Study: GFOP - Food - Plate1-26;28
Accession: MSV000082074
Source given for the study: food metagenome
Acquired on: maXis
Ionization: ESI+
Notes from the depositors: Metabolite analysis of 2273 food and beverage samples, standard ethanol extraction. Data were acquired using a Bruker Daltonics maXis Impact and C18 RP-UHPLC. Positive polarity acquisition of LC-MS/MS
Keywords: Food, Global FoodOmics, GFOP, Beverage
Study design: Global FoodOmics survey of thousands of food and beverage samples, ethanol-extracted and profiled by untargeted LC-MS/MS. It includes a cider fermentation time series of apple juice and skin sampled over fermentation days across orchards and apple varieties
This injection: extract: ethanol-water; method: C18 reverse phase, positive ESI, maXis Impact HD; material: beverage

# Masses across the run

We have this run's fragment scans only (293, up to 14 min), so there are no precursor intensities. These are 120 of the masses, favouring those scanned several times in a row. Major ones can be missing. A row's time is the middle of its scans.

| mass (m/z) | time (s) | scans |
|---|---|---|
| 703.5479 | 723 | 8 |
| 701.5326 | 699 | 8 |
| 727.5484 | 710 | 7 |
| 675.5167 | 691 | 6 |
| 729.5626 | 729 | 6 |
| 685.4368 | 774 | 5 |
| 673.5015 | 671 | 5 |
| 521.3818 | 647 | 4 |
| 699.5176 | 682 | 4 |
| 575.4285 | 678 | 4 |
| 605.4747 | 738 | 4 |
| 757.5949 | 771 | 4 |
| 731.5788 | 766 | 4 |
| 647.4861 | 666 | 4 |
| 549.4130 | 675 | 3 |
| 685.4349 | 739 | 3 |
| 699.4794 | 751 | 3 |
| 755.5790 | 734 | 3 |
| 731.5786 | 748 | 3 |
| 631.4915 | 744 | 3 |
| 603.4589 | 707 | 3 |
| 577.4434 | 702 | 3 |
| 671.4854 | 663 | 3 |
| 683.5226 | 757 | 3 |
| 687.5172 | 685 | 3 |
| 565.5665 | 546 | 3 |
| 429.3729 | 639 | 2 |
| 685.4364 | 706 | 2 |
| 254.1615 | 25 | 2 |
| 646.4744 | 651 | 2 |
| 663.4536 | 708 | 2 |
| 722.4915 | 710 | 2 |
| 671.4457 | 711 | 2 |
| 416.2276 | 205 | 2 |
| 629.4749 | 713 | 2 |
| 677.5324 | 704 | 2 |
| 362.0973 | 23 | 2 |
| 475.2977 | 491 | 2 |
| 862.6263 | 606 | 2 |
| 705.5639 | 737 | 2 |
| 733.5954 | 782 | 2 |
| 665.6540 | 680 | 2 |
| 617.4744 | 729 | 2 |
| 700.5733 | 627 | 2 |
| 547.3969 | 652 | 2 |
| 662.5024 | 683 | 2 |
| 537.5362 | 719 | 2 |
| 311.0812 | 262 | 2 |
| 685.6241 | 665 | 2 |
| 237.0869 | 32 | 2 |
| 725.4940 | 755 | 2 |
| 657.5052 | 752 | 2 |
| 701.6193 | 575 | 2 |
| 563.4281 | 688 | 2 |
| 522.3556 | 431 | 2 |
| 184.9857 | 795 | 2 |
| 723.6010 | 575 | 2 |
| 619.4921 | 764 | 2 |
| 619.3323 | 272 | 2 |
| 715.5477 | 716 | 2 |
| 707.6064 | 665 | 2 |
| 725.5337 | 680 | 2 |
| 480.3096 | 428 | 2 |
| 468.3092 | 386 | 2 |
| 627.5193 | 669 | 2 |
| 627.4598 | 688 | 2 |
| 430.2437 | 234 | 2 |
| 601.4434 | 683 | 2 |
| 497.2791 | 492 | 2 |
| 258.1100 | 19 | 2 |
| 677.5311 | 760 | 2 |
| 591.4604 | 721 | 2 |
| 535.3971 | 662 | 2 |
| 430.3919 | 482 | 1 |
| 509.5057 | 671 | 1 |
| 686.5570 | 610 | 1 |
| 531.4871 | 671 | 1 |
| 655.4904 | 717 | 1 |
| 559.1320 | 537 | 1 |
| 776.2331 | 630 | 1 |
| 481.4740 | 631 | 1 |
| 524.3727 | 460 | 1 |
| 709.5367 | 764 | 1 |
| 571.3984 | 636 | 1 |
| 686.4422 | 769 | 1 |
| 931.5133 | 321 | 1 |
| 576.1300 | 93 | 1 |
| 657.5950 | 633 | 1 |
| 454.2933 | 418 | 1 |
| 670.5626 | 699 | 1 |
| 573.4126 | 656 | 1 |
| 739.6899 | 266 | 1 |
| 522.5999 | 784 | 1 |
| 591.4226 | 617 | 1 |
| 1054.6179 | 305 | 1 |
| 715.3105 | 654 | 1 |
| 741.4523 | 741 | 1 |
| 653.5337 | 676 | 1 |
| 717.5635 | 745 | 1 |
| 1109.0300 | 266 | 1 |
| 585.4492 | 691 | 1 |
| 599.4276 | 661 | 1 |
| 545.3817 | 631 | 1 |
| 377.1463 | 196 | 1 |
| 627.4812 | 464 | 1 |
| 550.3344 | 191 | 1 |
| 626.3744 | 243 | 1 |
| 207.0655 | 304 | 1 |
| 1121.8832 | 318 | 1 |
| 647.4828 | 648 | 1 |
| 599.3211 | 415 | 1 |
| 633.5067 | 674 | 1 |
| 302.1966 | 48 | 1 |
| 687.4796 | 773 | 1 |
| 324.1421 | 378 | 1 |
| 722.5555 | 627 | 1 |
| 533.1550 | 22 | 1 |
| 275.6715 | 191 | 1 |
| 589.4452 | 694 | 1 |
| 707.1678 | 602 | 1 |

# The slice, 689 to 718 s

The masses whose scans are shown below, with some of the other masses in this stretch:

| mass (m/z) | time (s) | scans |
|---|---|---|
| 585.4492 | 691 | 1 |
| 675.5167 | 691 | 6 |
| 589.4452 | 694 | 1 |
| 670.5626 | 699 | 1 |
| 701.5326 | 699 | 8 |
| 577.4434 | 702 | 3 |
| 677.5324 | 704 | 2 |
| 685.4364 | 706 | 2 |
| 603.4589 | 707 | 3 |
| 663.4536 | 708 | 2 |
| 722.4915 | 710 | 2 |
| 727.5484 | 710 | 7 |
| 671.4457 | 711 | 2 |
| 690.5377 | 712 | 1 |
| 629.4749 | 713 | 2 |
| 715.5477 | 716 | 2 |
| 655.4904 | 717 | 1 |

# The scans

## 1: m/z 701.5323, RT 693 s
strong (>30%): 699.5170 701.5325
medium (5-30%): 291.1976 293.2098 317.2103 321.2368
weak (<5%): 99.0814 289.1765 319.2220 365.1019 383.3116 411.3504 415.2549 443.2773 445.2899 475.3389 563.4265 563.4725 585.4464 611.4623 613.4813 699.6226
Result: Best ion formula, uncertain: C41H74NaO7+. A better scan would help confirm this.

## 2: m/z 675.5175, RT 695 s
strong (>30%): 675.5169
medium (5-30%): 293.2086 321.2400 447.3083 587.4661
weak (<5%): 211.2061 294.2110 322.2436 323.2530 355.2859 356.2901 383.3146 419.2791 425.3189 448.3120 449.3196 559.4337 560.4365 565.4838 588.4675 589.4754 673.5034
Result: Best ion formula, uncertain: C39H72NaO7+.
Annotated peaks:
  675.5169 = C39H72NaO7+ precursor
  559.4337 = C33H60NaO5+ (loss of C6H12O2)
  447.3083 = C25H44NaO5+
  419.2791 = C23H40NaO5+
  383.3146 = C21H44NaO4+
  355.2859 = C21H39O4+
  321.2400 = C18H34NaO3+
  293.2086 = C16H30NaO3+
  211.2061 = C14H27O+

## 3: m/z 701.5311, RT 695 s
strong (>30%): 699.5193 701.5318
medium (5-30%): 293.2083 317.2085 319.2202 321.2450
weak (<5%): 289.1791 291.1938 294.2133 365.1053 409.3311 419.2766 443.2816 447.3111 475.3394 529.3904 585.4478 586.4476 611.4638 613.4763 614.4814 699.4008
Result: Best ion formula, uncertain: C41H74NaO7+. A better scan would help confirm this.

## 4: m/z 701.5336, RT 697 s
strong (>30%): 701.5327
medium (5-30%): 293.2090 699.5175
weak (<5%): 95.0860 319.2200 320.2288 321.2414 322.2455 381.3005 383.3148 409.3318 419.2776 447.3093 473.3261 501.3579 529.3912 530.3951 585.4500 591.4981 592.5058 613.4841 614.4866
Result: Best ion formula, uncertain: C41H74NaO7+. A better scan would help confirm this.
Annotated peaks:
  701.5327 = C41H74NaO7+ precursor
  614.4866 = C37H67NaO5+•
  585.4500 = C35H62NaO5+ (loss of C6H12O2)
  530.3951 = C31H55NaO5+•
  529.3912 = C31H54NaO5+ (loss of C10H20O2)
  501.3579 = C29H50NaO5+
  473.3261 = C27H46NaO5+
  447.3093 = C25H44NaO5+
  419.2776 = C23H40NaO5+
  321.2414 = C18H34NaO3+
  293.2090 = C16H30NaO3+
  95.0860 = C7H11+

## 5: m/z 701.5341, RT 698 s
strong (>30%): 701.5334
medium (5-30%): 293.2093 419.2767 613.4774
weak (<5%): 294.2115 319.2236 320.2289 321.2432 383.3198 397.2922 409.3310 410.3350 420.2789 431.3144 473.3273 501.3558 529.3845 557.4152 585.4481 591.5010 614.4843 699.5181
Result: Best ion formula, uncertain: C41H74NaO7+.
Annotated peaks:
  701.5334 = C41H74NaO7+ precursor
  585.4481 = C35H62NaO5+ (loss of C6H12O2)
  501.3558 = C29H50NaO5+
  473.3273 = C27H46NaO5+
  431.3144 = C25H44NaO4+
  419.2767 = C23H40NaO5+
  397.2922 = C21H42NaO5+
  321.2432 = C20H33O3+
  319.2236 = C18H32NaO3+
  293.2093 = C16H30NaO3+

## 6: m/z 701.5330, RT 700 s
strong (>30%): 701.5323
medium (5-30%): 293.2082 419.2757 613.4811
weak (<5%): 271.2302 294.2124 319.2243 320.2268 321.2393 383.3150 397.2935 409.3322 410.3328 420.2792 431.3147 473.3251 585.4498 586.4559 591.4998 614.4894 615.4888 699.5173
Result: Best ion formula, uncertain: C41H74NaO7+.
Annotated peaks:
  701.5323 = C41H74NaO7+ precursor
  585.4498 = C35H62NaO5+ (loss of C6H12O2)
  473.3251 = C27H46NaO5+
  397.2935 = C21H42NaO5+
  321.2393 = C18H34NaO3+
  319.2243 = C18H32NaO3+
  293.2082 = C16H30NaO3+

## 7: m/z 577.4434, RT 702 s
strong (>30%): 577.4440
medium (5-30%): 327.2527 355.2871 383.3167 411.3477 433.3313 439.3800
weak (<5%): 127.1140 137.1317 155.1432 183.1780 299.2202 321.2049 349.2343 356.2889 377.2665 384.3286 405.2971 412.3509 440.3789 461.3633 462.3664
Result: Best ion formula, uncertain: C33H62NaO6+.
Annotated peaks:
  577.4440 = C33H62NaO6+ precursor
  461.3633 = C27H50NaO4+ (loss of C6H12O2)
  433.3313 = C25H46NaO4+ (loss of C8H16O2)
  405.2971 = C23H42NaO4+ (loss of C10H20O2)
  377.2665 = C21H38NaO4+
  355.2871 = C21H39O4+
  349.2343 = C19H34NaO4+
  321.2049 = C17H30NaO4+
  299.2202 = C15H32NaO4+
  155.1432 = C10H19O+

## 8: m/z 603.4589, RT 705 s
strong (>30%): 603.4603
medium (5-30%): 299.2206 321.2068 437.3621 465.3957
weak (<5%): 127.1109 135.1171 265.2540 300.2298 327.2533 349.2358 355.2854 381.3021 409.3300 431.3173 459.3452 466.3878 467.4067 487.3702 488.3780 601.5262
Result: Best ion formula, uncertain: C35H64NaO6+.
Annotated peaks:
  603.4603 = C35H64NaO6+ precursor
  467.4067 = C27H56NaO4+ (loss of C8H8O2)
  459.3452 = C27H48NaO4+ (loss of C8H16O2)
  431.3173 = C25H44NaO4+ (loss of C10H20O2)
  409.3300 = C23H46NaO4+ (loss of C12H18O2)
  381.3021 = C23H41O4+
  349.2358 = C19H34NaO4+
  321.2068 = C19H29O4+
  299.2206 = C15H32NaO4+
  265.2540 = C18H33O+
  135.1171 = C10H15+

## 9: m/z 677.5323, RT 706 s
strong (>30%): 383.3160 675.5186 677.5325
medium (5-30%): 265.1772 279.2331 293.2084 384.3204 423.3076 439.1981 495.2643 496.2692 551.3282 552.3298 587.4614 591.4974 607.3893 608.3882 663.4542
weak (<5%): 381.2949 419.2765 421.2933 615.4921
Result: Composition C39H74NaO7+; not identified further. A better scan would help confirm this.

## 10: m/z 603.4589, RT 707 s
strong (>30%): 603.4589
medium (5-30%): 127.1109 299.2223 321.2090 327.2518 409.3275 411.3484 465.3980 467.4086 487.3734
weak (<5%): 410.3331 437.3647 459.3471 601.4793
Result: Best ion formula, uncertain: C35H64NaO6+.
Annotated peaks:
  603.4589 = C35H64NaO6+ precursor
  465.3980 = C29H53O4+ (loss of C6H11NaO2)
  459.3471 = C27H48NaO4+ (loss of C8H16O2)
  437.3647 = C27H49O4+ (loss of C8H15NaO2)
  327.2518 = C17H36NaO4+
  321.2090 = C19H29O4+
  299.2223 = C17H31O4+

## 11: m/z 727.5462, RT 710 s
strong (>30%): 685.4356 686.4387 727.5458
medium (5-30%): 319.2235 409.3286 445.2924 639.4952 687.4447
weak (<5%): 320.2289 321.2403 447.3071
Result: Best ion formula, uncertain: C43H76NaO7+. Some main peaks are unassigned, so the spectrum may be mixed.

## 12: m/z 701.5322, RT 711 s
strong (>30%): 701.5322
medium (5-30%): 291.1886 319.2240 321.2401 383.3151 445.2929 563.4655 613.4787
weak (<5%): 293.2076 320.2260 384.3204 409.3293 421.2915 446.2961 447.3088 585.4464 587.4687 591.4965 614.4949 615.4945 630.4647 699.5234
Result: Best ion formula, uncertain: C41H74NaO7+.
Annotated peaks:
  701.5322 = C41H74NaO7+ precursor
  615.4945 = C37H68NaO5+ (loss of C4H6O2)
  614.4949 = C39H66O5+•
  613.4787 = C37H66NaO5+ (loss of C4H8O2)
  591.4965 = C35H68NaO5+ (loss of C6H6O2)
  563.4655 = C33H64NaO5+ (loss of C8H10O2)
  447.3088 = C25H44NaO5+
  445.2929 = C25H42NaO5+
  421.2915 = C23H42NaO5+
  409.3293 = C23H46NaO4+
  321.2401 = C18H34NaO3+
  319.2240 = C18H32NaO3+

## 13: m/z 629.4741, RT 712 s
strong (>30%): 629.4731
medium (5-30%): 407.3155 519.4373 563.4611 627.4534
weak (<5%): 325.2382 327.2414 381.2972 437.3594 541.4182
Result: Composition C37H66NaO6+; not identified further. A better scan would help confirm this.

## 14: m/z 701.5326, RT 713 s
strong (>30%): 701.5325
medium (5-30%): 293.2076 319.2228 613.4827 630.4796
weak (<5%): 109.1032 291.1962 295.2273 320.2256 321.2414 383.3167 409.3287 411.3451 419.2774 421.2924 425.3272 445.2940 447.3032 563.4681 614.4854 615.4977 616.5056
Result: Best ion formula, uncertain: C41H74NaO7+. A better scan would help confirm this.
Annotated peaks:
  701.5325 = C41H74NaO7+ precursor
  445.2940 = C25H42NaO5+
  421.2924 = C23H42NaO5+
  419.2774 = C23H40NaO5+
  411.3451 = C23H48NaO4+
  409.3287 = C23H46NaO4+
  321.2414 = C18H34NaO3+
  295.2273 = C18H31O3+
  291.1962 = C18H27O3+

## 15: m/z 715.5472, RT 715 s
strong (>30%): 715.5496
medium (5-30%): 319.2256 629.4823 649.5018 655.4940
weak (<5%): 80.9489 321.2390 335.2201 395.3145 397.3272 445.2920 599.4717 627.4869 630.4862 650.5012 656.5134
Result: Candidate ion formulas, none certain: C39H75N2O9+, score 0.29. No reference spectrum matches.

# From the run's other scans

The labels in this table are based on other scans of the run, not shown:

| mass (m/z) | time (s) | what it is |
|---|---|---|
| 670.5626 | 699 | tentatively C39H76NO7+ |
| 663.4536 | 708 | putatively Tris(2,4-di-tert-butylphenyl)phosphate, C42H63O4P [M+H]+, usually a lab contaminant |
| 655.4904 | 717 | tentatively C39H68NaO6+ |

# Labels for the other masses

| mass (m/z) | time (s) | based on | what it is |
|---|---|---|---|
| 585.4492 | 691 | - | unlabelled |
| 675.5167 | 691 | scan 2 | tentatively C39H72NaO7+ |
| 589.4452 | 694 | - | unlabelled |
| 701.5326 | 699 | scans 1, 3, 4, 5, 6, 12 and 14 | tentatively C41H74NaO7+ |
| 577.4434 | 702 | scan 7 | tentatively C33H62NaO6+ |
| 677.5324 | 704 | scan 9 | probably C39H74NaO7+ |
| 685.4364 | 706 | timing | probably [M+Na]+ of the molecule that gives 663.4536 (putatively Tris(2,4-di-tert-butylphenyl)phosphate), usually a lab contaminant |
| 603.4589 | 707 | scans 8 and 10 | tentatively C35H64NaO6+ |
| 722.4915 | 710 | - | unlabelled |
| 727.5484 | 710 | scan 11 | tentatively C43H76NaO7+ (the spectrum may be mixed) |
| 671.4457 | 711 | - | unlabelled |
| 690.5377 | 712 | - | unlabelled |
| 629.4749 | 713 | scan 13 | probably C37H66NaO6+ |
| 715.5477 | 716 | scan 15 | unlabelled |

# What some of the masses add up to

- At 708 s, 2 masses probably come from one molecule, putatively Tris(2,4-di-tert-butylphenyl)phosphate (C42H63O4P), usually a lab contaminant: 663.4536 [M+H]+ and 685.4364 [M+Na]+.